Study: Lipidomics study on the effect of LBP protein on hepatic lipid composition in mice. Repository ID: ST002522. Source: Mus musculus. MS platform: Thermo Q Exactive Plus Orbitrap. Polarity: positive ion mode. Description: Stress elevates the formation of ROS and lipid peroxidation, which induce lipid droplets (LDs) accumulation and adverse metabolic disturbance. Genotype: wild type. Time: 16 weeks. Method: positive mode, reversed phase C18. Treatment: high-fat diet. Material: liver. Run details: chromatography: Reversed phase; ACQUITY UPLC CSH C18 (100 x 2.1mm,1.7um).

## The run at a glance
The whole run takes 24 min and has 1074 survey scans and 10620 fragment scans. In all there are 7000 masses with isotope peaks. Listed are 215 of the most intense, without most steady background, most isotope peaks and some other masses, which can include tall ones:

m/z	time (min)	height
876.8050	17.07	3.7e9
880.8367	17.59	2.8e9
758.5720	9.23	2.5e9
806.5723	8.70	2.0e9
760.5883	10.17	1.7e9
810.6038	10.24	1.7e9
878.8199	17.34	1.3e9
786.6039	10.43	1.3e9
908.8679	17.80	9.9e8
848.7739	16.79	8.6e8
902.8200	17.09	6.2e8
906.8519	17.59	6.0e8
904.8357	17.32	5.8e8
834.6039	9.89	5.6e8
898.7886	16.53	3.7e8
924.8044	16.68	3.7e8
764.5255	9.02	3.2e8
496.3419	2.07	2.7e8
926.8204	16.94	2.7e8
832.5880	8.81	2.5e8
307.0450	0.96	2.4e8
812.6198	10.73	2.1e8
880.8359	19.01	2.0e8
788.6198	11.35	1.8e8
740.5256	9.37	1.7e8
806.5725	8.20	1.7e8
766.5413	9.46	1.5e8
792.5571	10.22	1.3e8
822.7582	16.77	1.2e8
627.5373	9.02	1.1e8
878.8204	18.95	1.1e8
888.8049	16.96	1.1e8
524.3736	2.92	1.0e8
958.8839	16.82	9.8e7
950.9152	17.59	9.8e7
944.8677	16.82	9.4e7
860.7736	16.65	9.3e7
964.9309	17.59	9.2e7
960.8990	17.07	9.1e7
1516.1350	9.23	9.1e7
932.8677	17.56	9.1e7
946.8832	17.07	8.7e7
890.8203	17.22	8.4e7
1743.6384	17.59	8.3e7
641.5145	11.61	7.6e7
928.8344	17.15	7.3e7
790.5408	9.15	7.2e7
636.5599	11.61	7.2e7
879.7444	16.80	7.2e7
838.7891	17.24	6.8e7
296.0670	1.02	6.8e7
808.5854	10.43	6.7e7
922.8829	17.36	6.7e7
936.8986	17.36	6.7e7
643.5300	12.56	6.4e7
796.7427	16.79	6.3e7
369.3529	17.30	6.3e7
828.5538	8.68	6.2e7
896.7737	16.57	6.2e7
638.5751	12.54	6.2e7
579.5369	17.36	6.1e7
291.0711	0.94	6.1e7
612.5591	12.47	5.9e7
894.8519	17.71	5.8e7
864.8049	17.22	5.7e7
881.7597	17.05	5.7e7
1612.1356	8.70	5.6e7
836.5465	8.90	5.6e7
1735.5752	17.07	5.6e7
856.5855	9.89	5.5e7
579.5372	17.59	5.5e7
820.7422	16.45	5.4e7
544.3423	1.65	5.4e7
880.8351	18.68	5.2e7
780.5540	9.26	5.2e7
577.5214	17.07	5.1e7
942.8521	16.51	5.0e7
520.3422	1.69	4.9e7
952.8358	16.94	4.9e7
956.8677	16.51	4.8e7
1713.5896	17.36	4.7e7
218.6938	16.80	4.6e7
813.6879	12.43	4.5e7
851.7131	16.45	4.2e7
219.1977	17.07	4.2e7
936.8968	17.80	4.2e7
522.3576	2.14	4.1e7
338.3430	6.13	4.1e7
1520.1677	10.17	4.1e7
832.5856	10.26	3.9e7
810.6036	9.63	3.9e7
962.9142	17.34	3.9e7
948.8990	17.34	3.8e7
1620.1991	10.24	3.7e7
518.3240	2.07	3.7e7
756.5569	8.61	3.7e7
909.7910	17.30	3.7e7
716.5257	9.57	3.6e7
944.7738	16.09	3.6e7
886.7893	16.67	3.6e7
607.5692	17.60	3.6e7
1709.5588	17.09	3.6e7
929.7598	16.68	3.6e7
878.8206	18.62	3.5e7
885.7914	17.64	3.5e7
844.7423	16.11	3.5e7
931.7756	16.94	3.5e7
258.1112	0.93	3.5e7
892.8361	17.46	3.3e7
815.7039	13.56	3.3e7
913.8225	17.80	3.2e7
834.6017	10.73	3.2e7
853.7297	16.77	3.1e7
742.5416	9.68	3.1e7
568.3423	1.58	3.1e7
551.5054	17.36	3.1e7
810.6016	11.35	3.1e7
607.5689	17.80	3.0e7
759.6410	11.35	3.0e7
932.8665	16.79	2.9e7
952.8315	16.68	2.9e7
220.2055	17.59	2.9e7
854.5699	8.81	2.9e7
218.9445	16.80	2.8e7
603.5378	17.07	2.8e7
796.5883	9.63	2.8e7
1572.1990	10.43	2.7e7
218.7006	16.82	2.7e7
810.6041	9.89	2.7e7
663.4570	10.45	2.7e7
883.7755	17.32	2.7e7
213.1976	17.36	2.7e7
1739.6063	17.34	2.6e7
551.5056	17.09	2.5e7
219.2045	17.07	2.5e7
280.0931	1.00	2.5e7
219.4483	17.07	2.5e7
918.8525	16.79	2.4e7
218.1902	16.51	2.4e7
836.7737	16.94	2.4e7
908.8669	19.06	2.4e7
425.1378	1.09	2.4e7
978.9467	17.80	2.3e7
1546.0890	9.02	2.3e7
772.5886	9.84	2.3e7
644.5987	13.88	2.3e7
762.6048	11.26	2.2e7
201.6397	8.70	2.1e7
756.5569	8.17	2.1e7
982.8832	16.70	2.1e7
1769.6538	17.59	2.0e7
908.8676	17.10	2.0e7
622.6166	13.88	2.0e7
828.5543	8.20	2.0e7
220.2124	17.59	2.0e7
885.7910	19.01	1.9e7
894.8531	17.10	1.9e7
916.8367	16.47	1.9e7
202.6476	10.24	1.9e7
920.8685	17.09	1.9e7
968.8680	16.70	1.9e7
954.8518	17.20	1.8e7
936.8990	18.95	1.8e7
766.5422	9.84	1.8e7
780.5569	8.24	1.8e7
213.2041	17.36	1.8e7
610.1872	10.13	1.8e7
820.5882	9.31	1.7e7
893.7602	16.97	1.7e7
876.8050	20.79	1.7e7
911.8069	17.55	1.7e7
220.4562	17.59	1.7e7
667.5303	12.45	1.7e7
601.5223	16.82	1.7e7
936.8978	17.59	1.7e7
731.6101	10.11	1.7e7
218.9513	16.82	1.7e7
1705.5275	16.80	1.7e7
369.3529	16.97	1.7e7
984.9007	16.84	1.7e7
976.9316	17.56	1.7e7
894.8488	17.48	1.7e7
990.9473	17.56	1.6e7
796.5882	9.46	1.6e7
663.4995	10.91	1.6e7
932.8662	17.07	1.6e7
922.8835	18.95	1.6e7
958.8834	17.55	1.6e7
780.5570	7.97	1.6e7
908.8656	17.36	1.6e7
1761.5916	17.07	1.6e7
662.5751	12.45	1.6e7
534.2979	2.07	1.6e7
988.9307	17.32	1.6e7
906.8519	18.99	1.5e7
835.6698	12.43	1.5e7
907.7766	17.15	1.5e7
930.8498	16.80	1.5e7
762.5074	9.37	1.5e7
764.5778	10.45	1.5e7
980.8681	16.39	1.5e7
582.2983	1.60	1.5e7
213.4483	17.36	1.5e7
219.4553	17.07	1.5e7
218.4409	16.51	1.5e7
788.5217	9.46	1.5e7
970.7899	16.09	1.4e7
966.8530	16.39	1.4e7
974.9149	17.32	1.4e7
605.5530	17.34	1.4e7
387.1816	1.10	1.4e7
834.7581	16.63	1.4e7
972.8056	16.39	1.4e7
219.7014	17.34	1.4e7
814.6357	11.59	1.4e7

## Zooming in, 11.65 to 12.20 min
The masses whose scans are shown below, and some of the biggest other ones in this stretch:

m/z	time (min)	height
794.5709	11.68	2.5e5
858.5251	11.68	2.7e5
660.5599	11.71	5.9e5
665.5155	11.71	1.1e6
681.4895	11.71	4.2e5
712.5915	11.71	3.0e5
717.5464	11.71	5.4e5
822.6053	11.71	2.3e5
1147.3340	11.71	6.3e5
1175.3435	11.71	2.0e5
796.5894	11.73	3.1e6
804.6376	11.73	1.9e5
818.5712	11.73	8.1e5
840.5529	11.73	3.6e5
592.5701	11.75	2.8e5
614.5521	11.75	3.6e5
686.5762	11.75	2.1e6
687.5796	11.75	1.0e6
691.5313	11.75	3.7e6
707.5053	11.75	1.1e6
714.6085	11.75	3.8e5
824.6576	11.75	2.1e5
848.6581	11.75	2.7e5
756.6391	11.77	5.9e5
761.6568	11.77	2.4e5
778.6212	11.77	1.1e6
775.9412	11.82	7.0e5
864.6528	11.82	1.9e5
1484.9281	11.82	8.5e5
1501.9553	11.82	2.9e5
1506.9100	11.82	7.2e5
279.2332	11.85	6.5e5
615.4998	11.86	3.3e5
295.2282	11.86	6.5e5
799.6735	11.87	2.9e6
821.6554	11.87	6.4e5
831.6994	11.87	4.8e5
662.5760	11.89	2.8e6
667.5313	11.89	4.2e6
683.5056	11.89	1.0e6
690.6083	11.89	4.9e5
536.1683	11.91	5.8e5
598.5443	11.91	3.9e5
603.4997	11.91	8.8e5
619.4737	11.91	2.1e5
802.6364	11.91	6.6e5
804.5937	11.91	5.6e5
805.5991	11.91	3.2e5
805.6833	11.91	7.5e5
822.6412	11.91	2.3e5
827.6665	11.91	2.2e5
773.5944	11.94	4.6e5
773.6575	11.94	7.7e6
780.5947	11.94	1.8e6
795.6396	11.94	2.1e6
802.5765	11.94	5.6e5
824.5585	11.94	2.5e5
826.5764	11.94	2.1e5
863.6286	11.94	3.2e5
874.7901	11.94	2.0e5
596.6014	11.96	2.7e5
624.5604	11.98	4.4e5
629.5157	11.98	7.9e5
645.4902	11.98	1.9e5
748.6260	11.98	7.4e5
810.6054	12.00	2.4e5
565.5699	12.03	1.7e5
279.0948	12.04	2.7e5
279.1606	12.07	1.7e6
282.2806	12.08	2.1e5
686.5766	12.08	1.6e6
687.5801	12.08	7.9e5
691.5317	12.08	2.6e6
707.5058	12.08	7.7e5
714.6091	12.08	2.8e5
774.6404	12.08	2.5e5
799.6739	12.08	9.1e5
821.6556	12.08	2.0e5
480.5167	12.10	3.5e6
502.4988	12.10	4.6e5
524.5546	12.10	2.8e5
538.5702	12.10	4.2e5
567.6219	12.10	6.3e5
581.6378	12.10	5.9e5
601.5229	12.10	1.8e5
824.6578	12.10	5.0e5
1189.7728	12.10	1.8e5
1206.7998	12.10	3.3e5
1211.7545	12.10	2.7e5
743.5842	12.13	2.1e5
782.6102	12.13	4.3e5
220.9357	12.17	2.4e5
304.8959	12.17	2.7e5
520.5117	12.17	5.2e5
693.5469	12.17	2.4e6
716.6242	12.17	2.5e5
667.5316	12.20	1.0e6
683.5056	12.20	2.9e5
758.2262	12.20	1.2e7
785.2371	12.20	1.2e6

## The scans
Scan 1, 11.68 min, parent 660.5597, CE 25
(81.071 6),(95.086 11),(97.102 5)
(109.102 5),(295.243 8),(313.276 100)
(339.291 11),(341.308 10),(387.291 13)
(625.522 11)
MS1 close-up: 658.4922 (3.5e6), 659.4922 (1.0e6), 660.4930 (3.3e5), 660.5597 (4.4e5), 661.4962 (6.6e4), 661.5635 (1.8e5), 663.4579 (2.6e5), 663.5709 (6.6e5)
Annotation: DG 16:0_22:5, C41H70O5, [M+NH4]+; diacylglycerol by its class-specific fragments.
Peak formulas, by exact mass: 81.071 C6H9+; 95.086 C7H11+; 97.102 C7H13+; 109.102 C8H13+; 313.276 C19H37O3+; 339.291 C21H39O3+; 341.308 C21H41O3+; 625.522 C41H69O4+

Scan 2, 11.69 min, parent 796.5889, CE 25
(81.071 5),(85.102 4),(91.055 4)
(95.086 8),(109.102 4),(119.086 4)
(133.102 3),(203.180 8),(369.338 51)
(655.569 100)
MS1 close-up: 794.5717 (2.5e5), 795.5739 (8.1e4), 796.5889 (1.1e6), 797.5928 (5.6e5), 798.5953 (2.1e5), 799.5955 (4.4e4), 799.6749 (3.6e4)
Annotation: Fragments are those of a phosphatidylethanolamine. Mass fits PE 40:4, C45H82NO8P, as [M+H]+.
Peak formulas, by exact mass: 81.071 C6H9+; 91.055 C7H7+; 95.086 C7H11+; 119.086 C9H11+; 203.180 C15H23+

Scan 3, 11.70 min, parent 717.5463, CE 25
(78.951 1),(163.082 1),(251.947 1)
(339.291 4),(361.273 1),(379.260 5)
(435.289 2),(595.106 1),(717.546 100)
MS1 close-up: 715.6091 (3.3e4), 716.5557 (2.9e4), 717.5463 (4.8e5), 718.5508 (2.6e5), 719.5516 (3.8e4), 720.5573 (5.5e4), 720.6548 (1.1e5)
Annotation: Composition C45H74NaO5+; not identified further. This ion alone may not settle the call.

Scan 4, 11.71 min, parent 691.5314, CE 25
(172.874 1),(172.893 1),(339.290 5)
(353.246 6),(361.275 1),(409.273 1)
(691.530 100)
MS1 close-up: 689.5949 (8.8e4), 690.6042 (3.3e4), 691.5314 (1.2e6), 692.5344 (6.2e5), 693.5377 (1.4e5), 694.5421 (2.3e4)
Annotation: Composition C43H72NaO5+; not identified further.

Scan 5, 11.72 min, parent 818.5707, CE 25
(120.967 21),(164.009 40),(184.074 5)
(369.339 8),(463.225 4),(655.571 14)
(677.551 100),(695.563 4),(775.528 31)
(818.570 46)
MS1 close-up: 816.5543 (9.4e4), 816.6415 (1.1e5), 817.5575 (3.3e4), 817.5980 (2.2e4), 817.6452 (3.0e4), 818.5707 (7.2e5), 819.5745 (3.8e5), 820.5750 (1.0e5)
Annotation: [M+Na]+ of PE 40:4, C45H82NO8P. Estimated probability 0.95.
Peak formulas, by exact mass: 164.009 C2H8NNaO4P+; 369.339 C23H45O3+; 677.551 C43H74NaO4+; 818.570 C45H82NNaO8P+ (precursor)

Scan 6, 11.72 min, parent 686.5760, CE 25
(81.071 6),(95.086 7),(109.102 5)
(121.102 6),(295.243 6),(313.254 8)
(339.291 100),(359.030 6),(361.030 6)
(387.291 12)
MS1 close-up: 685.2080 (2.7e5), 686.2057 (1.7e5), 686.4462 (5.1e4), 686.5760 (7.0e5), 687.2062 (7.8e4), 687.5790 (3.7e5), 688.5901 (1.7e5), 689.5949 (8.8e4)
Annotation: Elutes with scan 4, and together they fit one molecule, C43H72O5, as [M+Na]+ there and [M+NH4]+ here. diacylglycerol; DG 18:1_22:5; C43H72O5; [M+NH4]+.
Peak formulas, by exact mass: 81.071 C6H9+; 95.086 C7H11+; 109.102 C8H13+; 121.102 C9H13+

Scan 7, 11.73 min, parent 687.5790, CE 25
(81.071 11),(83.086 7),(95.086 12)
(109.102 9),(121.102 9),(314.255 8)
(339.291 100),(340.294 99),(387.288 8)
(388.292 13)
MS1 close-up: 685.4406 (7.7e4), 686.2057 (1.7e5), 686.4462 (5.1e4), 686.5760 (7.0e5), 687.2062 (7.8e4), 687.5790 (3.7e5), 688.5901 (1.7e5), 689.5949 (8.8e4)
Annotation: Composition C43H76NO5+; not identified further. What was isolated is the M+1 isotope of that ion.

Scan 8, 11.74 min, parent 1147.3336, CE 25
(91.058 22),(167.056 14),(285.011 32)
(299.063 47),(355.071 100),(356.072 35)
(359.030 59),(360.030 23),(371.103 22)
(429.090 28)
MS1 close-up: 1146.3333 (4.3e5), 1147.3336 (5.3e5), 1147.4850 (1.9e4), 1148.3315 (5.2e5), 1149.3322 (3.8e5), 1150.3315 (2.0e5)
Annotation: Likely siloxane background ion. Estimated probability 0.95.

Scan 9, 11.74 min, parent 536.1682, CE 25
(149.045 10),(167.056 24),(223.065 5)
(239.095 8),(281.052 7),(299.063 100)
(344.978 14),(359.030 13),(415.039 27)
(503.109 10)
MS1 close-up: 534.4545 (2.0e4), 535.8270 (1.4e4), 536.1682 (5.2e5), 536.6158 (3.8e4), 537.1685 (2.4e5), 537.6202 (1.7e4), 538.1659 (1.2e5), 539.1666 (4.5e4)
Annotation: Likely siloxane background ion. Estimated probability 0.95.

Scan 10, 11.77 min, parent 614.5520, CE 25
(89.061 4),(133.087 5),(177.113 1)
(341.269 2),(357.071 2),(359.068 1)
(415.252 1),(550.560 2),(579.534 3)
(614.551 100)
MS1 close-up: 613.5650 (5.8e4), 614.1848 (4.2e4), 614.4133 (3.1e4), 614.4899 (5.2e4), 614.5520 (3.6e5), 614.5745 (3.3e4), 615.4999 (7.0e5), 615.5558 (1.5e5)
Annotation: Composition C38H73NNaO3+; not identified further. This ion alone may not settle the call.

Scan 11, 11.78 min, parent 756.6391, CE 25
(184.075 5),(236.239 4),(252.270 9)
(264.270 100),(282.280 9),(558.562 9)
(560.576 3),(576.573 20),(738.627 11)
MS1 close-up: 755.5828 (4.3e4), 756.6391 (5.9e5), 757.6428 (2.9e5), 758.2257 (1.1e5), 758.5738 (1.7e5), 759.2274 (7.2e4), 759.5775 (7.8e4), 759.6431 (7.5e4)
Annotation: hexosylceramide; HexCer 18:1;O2/20:0; C44H85NO8; [M+H]+. Double-bond positions are not determined.
Peak formulas, by exact mass: 236.239 C16H30N+; 252.270 C17H34N+

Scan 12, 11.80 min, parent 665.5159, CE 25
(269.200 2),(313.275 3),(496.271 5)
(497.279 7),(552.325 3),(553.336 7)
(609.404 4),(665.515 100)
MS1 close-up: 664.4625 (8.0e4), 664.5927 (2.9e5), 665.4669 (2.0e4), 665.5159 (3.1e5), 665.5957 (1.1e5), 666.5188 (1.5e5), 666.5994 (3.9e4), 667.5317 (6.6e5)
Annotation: Appears at about the same time as scan 1, and the two masses fit one molecule, C41H70O5, as [M+NH4]+ there and [M+Na]+ here. So this ion is probably C41H70NaO5+.

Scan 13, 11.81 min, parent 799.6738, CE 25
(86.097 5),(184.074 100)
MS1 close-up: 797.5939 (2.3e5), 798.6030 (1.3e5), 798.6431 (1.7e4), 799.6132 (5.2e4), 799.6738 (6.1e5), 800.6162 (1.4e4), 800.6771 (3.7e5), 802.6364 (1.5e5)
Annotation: [M+H]+ of SM 41:2;O2, C46H91N2O6P. Estimated probability 0.97.
Peak formulas, by exact mass: 86.097 C5H12N+; 184.074 C5H15NO4P+

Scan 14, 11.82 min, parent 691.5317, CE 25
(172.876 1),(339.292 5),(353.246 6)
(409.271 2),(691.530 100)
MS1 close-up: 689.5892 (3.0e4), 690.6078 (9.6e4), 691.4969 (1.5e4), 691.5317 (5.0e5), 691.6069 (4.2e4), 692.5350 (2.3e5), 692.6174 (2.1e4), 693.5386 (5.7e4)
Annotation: Appears at about the same time as scan 6, and together they fit one molecule, C43H72O5, as [M+NH4]+ there and [M+Na]+ here. The ion is then C43H72NaO5+.

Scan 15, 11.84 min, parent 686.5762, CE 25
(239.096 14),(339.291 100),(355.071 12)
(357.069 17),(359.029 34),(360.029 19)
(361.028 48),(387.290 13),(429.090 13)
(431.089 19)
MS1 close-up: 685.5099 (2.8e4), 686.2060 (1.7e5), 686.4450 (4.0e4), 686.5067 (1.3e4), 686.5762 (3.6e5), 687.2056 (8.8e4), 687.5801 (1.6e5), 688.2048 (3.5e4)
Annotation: Elutes with scan 4, and the two masses fit one molecule, C43H72O5, as [M+Na]+ there and [M+NH4]+ here. The ion is then C43H76NO5+.

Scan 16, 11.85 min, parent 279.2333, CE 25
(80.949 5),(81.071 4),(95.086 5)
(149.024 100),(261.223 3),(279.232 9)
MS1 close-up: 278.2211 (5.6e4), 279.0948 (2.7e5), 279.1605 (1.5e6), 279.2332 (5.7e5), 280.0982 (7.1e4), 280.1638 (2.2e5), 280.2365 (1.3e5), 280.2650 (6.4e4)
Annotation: Composition C18H31O2+; not identified further. Some main peaks are unassigned, so the spectrum may be mixed. The spectrum may be mixed.

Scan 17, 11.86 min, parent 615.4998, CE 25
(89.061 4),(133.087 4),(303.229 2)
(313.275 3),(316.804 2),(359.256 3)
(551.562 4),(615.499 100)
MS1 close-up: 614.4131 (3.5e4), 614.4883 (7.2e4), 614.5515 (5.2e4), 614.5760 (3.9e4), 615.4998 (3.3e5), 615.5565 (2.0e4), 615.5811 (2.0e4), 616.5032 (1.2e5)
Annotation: Ion C37H68NaO5+, likely [M+Na]+ of C37H68O5; structure open. A better scan would help confirm this. Estimated probability 0.92.
Peak formulas, by exact mass: 313.275 C19H37O3+; 615.499 C37H68NaO5+ (precursor)

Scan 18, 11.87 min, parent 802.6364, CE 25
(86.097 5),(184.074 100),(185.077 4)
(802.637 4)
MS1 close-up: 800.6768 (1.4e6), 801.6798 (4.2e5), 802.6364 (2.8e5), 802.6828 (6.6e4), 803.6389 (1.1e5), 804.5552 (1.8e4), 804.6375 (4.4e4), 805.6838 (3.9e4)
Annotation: Lipid: PC 37:1 (C45H88NO8P, [M+H]+).
Peak formulas, by exact mass: 86.097 C5H12N+; 184.074 C5H15NO4P+; 802.637 C45H89NO8P+ (precursor)

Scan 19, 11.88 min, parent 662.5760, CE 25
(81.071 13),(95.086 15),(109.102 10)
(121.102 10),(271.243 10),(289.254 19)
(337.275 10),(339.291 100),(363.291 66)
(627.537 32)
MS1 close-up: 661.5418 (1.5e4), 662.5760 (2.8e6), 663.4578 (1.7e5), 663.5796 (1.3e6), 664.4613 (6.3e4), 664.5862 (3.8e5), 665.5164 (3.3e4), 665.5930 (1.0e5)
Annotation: Lipid: DG 18:1_20:3 (C41H72O5, [M+NH4]+).
Peak formulas, by exact mass: 81.071 C6H9+; 95.086 C7H11+; 109.102 C8H13+; 121.102 C9H13+

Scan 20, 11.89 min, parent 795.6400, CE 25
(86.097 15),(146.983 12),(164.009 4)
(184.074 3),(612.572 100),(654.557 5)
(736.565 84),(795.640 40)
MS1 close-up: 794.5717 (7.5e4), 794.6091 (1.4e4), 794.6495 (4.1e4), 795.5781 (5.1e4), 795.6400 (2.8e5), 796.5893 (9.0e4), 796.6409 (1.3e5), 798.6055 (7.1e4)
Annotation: Ion C44H89N2NaO6P+, likely [M+Na]+ of C44H89N2O6P; structure open. Estimated probability 0.93.
Peak formulas, by exact mass: 86.097 C5H12N+; 146.983 C2H5NaO4P+; 612.572 C39H75NNaO2+; 795.640 C44H89N2NaO6P+ (precursor)

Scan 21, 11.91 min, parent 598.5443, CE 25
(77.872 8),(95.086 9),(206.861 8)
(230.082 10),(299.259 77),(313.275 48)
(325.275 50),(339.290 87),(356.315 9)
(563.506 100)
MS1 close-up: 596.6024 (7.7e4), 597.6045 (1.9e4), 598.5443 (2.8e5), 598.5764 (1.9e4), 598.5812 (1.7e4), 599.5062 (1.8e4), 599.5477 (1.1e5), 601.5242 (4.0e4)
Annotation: diacylglycerol; DG 33:1; C36H68O5; [M+NH4]+.
Peak formulas, by exact mass: 95.086 C7H11+; 313.275 C19H37O3+

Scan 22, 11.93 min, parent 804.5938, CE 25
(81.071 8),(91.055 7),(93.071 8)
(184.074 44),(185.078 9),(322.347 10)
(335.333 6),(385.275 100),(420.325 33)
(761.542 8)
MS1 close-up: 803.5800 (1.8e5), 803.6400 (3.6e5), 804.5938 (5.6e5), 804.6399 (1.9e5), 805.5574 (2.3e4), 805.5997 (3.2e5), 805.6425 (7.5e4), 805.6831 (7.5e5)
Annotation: Composition C47H83NO7P+; not identified further. Estimated probability 1.00.
Peak formulas, by exact mass: 81.071 C6H9+; 91.055 C7H7+; 93.071 C7H9+; 184.074 C5H15NO4P+; 335.333 C23H43O+; 385.275 C18H42O6P+

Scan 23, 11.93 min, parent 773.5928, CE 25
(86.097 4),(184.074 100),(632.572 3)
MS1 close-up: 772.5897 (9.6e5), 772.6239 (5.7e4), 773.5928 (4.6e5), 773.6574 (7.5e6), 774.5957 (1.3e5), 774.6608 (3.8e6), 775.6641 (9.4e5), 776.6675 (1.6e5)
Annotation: Likely the lipid PE 38:2 (C43H82NO8P, [M+H]+). What was isolated is the M+1 isotope of that ion. Estimated probability 0.85. The spectrum may be mixed.

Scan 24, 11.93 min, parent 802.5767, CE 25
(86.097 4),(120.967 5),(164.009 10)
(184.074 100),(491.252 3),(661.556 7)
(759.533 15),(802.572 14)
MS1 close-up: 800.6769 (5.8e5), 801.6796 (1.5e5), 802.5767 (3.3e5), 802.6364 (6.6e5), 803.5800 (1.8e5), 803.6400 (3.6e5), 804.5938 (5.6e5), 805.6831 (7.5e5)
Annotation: Composition C45H82NNaO7P+; not identified further. This ion alone may not settle the call. Estimated probability 0.96.
Peak formulas, by exact mass: 164.009 C2H8NNaO4P+; 661.556 C43H74NaO3+; 802.572 C45H82NNaO7P+ (precursor)

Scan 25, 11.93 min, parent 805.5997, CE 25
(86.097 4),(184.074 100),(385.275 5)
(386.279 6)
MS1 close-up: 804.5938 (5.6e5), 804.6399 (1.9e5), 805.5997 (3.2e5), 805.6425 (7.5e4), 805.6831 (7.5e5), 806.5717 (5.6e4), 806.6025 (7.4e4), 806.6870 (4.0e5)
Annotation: Tentative composition C47H83NO7P+. What was isolated is the M+1 isotope of that ion. Estimated probability 0.90. The spectrum may be mixed.

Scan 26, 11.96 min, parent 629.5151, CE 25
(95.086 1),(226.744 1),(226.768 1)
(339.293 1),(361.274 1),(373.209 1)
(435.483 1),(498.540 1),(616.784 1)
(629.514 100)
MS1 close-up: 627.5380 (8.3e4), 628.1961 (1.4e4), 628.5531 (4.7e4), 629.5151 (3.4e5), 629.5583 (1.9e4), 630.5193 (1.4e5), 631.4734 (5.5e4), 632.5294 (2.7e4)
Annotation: Composition C38H70NaO5+; not identified further. A better scan would help confirm this.

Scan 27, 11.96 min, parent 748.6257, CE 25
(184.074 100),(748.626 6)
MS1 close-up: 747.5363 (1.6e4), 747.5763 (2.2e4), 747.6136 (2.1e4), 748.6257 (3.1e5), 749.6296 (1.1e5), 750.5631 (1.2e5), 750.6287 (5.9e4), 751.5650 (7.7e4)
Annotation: Ion C42H87NO7P+, likely [M+H]+ of C42H86NO7P; structure open. Estimated probability 1.00.
Peak formulas, by exact mass: 184.074 C5H15NO4P+; 748.626 C42H87NO7P+ (precursor)

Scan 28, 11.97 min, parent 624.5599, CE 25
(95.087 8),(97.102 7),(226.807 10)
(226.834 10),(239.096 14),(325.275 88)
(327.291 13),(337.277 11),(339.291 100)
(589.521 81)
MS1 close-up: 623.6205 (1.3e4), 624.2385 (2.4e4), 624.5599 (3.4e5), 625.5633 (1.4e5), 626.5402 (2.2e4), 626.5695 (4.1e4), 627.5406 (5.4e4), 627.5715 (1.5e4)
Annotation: Comes out with scan 26, and the two masses fit one molecule, C38H70O5, as [M+Na]+ there and [M+NH4]+ here. Lipid: DG 17:1_18:1 (C38H70O5, [M+NH4]+). Chain lengths come from the fragments; sn-positions and double-bond positions are open.
Peak formulas, by exact mass: 95.087 C7H11+; 97.102 C7H13+; 327.291 C20H39O3+; 337.277 C21H37O3+

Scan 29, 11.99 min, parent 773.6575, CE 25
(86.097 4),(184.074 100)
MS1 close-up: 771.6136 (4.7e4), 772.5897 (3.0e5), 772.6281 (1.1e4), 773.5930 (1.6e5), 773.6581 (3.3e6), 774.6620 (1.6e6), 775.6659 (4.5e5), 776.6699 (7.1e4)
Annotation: Elutes with scan 20, and the two masses fit one molecule, C44H89N2O6P, as [M+Na]+ there and [M+H]+ here. [M+H]+ of SM 39:1;O2, C44H89N2O6P. Estimated probability 0.97.
Peak formulas, by exact mass: 86.097 C5H12N+; 184.074 C5H15NO4P+

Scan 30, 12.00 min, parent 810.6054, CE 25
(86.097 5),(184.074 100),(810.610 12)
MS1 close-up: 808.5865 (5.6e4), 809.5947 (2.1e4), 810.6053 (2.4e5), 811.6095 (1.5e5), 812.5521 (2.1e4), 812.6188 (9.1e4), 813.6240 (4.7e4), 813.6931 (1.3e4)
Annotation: Fragments are those of a phosphatidylcholine. Mass fits PC 38:4, C46H84NO8P, as [M+H]+.
Peak formulas, by exact mass: 86.097 C5H12N+; 184.074 C5H15NO4P+; 810.610 C46H85NO8P+ (precursor)

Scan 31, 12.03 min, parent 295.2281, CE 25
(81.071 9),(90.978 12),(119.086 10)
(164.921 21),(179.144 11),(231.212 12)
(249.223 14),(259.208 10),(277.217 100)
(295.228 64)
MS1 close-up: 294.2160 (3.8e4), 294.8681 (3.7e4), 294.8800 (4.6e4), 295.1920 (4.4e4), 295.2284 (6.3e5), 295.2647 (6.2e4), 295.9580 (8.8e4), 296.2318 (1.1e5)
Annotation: Composition C18H31O3+; not identified further.

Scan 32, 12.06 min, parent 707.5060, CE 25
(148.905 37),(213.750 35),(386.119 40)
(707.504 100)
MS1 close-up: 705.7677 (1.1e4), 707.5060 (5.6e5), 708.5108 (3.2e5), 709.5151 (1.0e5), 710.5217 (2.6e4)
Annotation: Tentative composition C43H72KO5+. This ion alone may not settle the call.

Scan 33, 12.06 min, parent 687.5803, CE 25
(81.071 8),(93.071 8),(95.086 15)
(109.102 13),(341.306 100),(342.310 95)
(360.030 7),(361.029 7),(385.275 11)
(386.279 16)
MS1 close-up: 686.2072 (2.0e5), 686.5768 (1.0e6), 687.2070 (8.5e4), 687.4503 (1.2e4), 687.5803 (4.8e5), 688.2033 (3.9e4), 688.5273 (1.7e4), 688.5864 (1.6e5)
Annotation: Composition C43H76NO5+; not identified further. What was isolated is the M+1 isotope of that ion.

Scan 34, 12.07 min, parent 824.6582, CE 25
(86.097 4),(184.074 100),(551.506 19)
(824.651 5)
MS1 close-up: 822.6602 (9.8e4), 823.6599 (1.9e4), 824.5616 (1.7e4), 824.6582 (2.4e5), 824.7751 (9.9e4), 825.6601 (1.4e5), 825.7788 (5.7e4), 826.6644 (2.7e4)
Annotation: [M+H]+ of PC O-40:4, C48H90NO7P (rule-based lipid annotation).
Peak formulas, by exact mass: 86.097 C5H12N+; 184.074 C5H15NO4P+; 551.506 C35H67O4+; 824.651 C48H91NO7P+ (precursor)

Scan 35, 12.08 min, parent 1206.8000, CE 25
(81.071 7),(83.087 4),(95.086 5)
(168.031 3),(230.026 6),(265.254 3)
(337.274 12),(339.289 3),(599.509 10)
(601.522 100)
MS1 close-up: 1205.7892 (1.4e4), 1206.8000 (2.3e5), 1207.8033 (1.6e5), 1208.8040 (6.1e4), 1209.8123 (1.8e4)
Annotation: Tentative composition C63H118NO16P2+. This ion alone may not settle the call. Some main peaks are unassigned, so the spectrum may be mixed.

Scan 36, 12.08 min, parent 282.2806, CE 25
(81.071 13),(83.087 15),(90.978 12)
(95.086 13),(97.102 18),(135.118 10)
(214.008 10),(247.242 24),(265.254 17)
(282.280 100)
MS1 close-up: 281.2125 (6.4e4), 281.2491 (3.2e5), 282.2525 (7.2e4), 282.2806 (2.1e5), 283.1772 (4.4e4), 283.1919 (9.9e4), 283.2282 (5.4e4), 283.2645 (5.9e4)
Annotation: Composition C18H36NO+; not identified further.

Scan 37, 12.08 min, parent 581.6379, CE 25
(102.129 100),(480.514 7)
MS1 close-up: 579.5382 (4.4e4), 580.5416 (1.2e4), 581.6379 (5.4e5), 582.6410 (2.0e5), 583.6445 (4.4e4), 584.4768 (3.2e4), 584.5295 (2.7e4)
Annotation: By mass alone: 102.129 C6H16N+. Candidate ion formulas, none certain: C38H81N2O+, score 0.23. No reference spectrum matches.

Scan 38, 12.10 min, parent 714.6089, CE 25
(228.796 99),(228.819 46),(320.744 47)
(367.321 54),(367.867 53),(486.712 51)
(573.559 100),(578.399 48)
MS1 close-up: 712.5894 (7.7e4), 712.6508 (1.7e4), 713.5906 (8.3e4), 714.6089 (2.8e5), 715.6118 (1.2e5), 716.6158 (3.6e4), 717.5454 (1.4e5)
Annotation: Composition C45H80NO5+; not identified further. A better scan would help confirm this. Some main peaks are unassigned, so the spectrum may be mixed.

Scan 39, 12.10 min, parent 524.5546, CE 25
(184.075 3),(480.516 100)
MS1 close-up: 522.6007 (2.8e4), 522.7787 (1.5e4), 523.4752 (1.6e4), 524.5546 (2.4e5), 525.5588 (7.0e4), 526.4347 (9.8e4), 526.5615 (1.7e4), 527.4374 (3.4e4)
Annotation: Likely inorganic or metal-containing ion. Estimated probability 0.65.

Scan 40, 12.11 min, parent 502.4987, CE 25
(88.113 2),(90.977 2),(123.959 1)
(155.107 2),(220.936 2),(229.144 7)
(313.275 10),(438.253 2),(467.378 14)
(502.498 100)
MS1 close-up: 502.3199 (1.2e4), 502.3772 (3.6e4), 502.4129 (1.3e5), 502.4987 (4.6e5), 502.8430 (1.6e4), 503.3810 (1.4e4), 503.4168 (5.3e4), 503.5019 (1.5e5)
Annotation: Composition C32H65NNaO+; not identified further. This ion alone may not settle the call.

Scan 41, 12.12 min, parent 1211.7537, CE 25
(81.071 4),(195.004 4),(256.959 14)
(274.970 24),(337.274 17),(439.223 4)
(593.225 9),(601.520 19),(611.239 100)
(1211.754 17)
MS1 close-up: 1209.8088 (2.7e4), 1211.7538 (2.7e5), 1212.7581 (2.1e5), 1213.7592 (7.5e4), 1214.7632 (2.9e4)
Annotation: Comes out with scan 35, and the two masses fit one molecule, C63H114O16P2, as [M+NH4]+ there and [M+Na]+ here. The ion is then C63H114NaO16P2+.

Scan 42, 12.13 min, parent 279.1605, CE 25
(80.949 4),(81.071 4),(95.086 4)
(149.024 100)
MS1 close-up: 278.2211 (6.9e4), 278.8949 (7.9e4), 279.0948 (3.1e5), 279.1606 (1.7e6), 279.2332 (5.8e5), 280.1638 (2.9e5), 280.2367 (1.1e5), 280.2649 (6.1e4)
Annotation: Composition C16H23O4+; not identified further. Estimated probability 1.00. Likely class: Benzene and substituted derivatives.
Peak formulas, by exact mass: 149.024 C8H5O3+

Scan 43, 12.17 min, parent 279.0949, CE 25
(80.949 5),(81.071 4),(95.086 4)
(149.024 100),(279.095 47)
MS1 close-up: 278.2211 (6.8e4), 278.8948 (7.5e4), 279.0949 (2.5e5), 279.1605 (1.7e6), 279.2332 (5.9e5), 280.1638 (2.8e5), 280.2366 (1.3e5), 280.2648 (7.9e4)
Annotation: Composition C18H16OP+; not identified further. Some main peaks are unassigned, so the spectrum may be mixed. The spectrum may be mixed.

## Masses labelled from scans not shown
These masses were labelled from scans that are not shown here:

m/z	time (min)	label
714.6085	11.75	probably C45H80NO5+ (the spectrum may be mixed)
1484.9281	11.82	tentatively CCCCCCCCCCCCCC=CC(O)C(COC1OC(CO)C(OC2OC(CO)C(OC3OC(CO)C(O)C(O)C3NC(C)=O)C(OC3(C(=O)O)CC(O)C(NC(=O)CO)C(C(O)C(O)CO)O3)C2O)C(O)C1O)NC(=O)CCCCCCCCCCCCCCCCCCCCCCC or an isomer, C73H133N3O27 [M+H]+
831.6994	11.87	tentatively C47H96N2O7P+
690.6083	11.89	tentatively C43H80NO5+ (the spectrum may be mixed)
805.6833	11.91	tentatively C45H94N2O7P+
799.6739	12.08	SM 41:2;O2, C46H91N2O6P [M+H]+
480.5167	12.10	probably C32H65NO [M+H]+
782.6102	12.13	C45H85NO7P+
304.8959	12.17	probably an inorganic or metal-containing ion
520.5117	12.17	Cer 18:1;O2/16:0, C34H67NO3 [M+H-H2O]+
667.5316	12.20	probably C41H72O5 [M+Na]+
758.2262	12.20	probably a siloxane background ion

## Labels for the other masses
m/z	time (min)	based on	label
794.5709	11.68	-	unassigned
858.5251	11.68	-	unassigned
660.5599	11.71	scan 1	DG 16:0_22:5, C41H70O5 [M+NH4]+
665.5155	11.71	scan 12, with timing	probably [M+Na]+ of the molecule that gives 660.5599 (DG 16:0_22:5)
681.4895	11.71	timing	probably [M+K]+ of the molecule that gives 660.5599 (DG 16:0_22:5)
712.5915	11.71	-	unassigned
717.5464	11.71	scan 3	probably C45H74NaO5+
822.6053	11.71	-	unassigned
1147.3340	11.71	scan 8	probably a siloxane background ion
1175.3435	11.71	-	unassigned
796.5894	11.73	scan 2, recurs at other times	PE 40:4, C45H82NO8P [M+H]+ (perhaps background, or a peak's tail)
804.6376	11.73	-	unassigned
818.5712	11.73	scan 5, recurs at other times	PE 40:4, C45H82NO8P [M+Na]+ (perhaps background, or a peak's tail)
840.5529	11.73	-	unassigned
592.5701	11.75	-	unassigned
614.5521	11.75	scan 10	probably C38H73NNaO3+
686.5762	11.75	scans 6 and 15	DG 18:1_22:5, C43H72O5 [M+NH4]+
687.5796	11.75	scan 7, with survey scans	probably an isotope peak of 686.5762
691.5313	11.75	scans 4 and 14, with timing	probably [M+Na]+ of the molecule that gives 686.5762 (DG 18:1_22:5)
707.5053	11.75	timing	probably [M+K]+ of the molecule that gives 686.5762 (DG 18:1_22:5)
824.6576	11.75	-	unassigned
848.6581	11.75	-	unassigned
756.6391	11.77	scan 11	HexCer 18:1;O2/20:0, C44H85NO8 [M+H]+
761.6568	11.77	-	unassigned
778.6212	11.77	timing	probably [M+Na]+ of the molecule that gives 756.6391 (HexCer 18:1;O2/20:0)
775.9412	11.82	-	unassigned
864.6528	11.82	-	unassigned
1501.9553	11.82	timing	probably [M+NH4]+ of the molecule that gives 1484.9281 (C73H133N3O27)
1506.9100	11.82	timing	probably [M+Na]+ of the molecule that gives 1484.9281 (C73H133N3O27)
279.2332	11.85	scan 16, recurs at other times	probably C18H31O2+ (the spectrum may be mixed) (perhaps background, or a peak's tail)
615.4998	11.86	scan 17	probably C37H68O5 [M+Na]+
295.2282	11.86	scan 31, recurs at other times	probably C18H31O3+ (perhaps background, or a peak's tail)
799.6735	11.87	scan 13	SM 41:2;O2, C46H91N2O6P [M+H]+
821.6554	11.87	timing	probably [M+Na]+ of the molecule that gives 799.6735 (SM 41:2;O2)
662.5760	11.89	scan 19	DG 18:1_20:3, C41H72O5 [M+NH4]+
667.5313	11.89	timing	probably [M+Na]+ of the molecule that gives 662.5760 (DG 18:1_20:3)
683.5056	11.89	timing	probably [M+K]+ of the molecule that gives 662.5760 (DG 18:1_20:3)
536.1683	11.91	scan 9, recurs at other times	probably a siloxane background ion (perhaps background, or a peak's tail)
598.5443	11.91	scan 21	DG 33:1, C36H68O5 [M+NH4]+
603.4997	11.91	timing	probably [M+Na]+ of the molecule that gives 598.5443 (DG 33:1)
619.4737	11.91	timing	probably [M+K]+ of the molecule that gives 598.5443 (DG 33:1)
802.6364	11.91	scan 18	PC 37:1, C45H88NO8P [M+H]+
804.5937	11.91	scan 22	C47H83NO7P+
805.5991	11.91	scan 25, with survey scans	probably an isotope peak of 804.5937
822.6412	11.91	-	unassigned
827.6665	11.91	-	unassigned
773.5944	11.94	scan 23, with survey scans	probably an isotope peak of 772.5897
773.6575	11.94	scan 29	SM 39:1;O2, C44H89N2O6P [M+H]+
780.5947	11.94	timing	probably [M+H]+ of the molecule that gives 802.5765 (C45H82NO7P)
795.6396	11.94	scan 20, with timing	probably [M+Na]+ of the molecule that gives 773.6575 (SM 39:1;O2)
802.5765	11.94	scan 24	probably C45H82NNaO7P+, which with 780.5947 and 824.5585 fits [M+Na]+ of C45H82NO7P
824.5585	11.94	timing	probably [M+2Na-H]+ of the molecule that gives 802.5765 (C45H82NO7P)
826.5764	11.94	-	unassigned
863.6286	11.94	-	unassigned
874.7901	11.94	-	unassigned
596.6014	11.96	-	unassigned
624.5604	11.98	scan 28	DG 17:1_18:1, C38H70O5 [M+NH4]+
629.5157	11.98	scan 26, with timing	probably [M+Na]+ of the molecule that gives 624.5604 (DG 17:1_18:1)
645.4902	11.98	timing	probably [M+K]+ of the molecule that gives 624.5604 (DG 17:1_18:1)
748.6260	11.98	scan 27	probably C42H86NO7P [M+H]+
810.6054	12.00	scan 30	PC 38:4, C46H84NO8P [M+H]+
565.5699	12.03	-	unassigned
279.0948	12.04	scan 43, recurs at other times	probably C18H16OP+ (the spectrum may be mixed) (perhaps background, or a peak's tail)
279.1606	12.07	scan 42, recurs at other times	C16H23O4+ (perhaps background, or a peak's tail)
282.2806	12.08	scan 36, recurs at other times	probably C18H36NO+ (perhaps background, or a peak's tail)
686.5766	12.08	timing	probably [M+NH4]+ of the molecule that gives 707.5058 (tentatively C43H72O5)
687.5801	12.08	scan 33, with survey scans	probably an isotope peak of 686.5766
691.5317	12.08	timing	probably [M+Na]+ of the molecule that gives 707.5058 (tentatively C43H72O5)
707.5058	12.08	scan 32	tentatively C43H72KO5+, which with 691.5317 and 686.5766 fits [M+K]+ of C43H72O5
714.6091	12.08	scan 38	probably C45H80NO5+ (the spectrum may be mixed)
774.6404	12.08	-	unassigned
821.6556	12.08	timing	probably [M+Na]+ of the molecule that gives 799.6739 (SM 41:2;O2)
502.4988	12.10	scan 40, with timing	probably [M+Na]+ of the molecule that gives 480.5167 (C32H65NO)
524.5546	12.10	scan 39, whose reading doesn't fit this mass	unassigned
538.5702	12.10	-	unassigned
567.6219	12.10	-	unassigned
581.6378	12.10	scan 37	unassigned
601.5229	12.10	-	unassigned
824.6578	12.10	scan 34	PC O-40:4, C48H90NO7P [M+H]+
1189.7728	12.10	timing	probably [M+H]+ of the molecule that gives 1206.7998 (tentatively C63H114O16P2)
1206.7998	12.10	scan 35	tentatively C63H118NO16P2+ (the spectrum may be mixed), which with 1189.7728 and 1211.7545 fits [M+NH4]+ of C63H114O16P2
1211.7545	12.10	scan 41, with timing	probably [M+Na]+ of the molecule that gives 1206.7998 (tentatively C63H114O16P2)
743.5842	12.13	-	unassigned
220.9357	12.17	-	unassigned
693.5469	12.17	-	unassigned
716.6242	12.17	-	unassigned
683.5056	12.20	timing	probably [M+K]+ of the molecule that gives 667.5316 (C41H72O5)
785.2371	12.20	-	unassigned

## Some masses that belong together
- At 11.71 min, 3 masses probably come from one molecule, DG 16:0_22:5 (C41H70O5): 660.5599 [M+NH4]+, 665.5155 [M+Na]+ and 681.4895 [M+K]+.
- At 11.75 min, 3 masses probably come from one molecule, DG 18:1_22:5 (C43H72O5): 686.5762 [M+NH4]+, 691.5313 [M+Na]+ and 707.5053 [M+K]+.
- At 11.77 min, 2 masses probably come from one molecule, HexCer 18:1;O2/20:0 (C44H85NO8): 756.6391 [M+H]+ and 778.6212 [M+Na]+.
- At 11.82 min, 3 masses probably come from one molecule, tentatively CCCCCCCCCCCCCC=CC(O)C(COC1OC(CO)C(OC2OC(CO)C(OC3OC(CO)C(O)C(O)C3NC(C)=O)C(OC3(C(=O)O)CC(O)C(NC(=O)CO)C(C(O)C(O)CO)O3)C2O)C(O)C1O)NC(=O)CCCCCCCCCCCCCCCCCCCCCCC or an isomer (C73H133N3O27): 1484.9281 [M+H]+, 1506.9100 [M+Na]+ and 1501.9553 [M+NH4]+.
- At 11.87 min, 2 masses probably come from one molecule, SM 41:2;O2 (C46H91N2O6P): 799.6735 [M+H]+ and 821.6554 [M+Na]+.
- At 11.89 min, 3 masses probably come from one molecule, DG 18:1_20:3 (C41H72O5): 662.5760 [M+NH4]+, 667.5313 [M+Na]+ and 683.5056 [M+K]+.
- At 11.91 min, 3 masses probably come from one molecule, DG 33:1 (C36H68O5): 598.5443 [M+NH4]+, 603.4997 [M+Na]+ and 619.4737 [M+K]+.
- At 11.94 min, 2 masses probably come from one molecule, SM 39:1;O2 (C44H89N2O6P): 773.6575 [M+H]+ and 795.6396 [M+Na]+.
- At 11.94 min, 3 masses probably come from one molecule, C45H82NO7P: 802.5765 [M+Na]+, 780.5947 [M+H]+ and 824.5585 [M+2Na-H]+.
- At 11.98 min, 3 masses probably come from one molecule, DG 17:1_18:1 (C38H70O5): 624.5604 [M+NH4]+, 629.5157 [M+Na]+ and 645.4902 [M+K]+.
- At 12.08 min, 2 masses probably come from one molecule, SM 41:2;O2 (C46H91N2O6P): 799.6739 [M+H]+ and 821.6556 [M+Na]+.
- At 12.08 min, 3 masses probably come from one molecule, C43H72O5: 707.5058 [M+K]+, 691.5317 [M+Na]+ and 686.5766 [M+NH4]+.
- At 12.10 min, 2 masses probably come from one molecule, C32H65NO: 480.5167 [M+H]+ and 502.4988 [M+Na]+.
- At 12.10 min, 3 masses probably come from one molecule, C63H114O16P2: 1206.7998 [M+NH4]+, 1189.7728 [M+H]+ and 1211.7545 [M+Na]+.
- At 12.20 min, 2 masses probably come from one molecule, C41H72O5: 667.5316 [M+Na]+ and 683.5056 [M+K]+.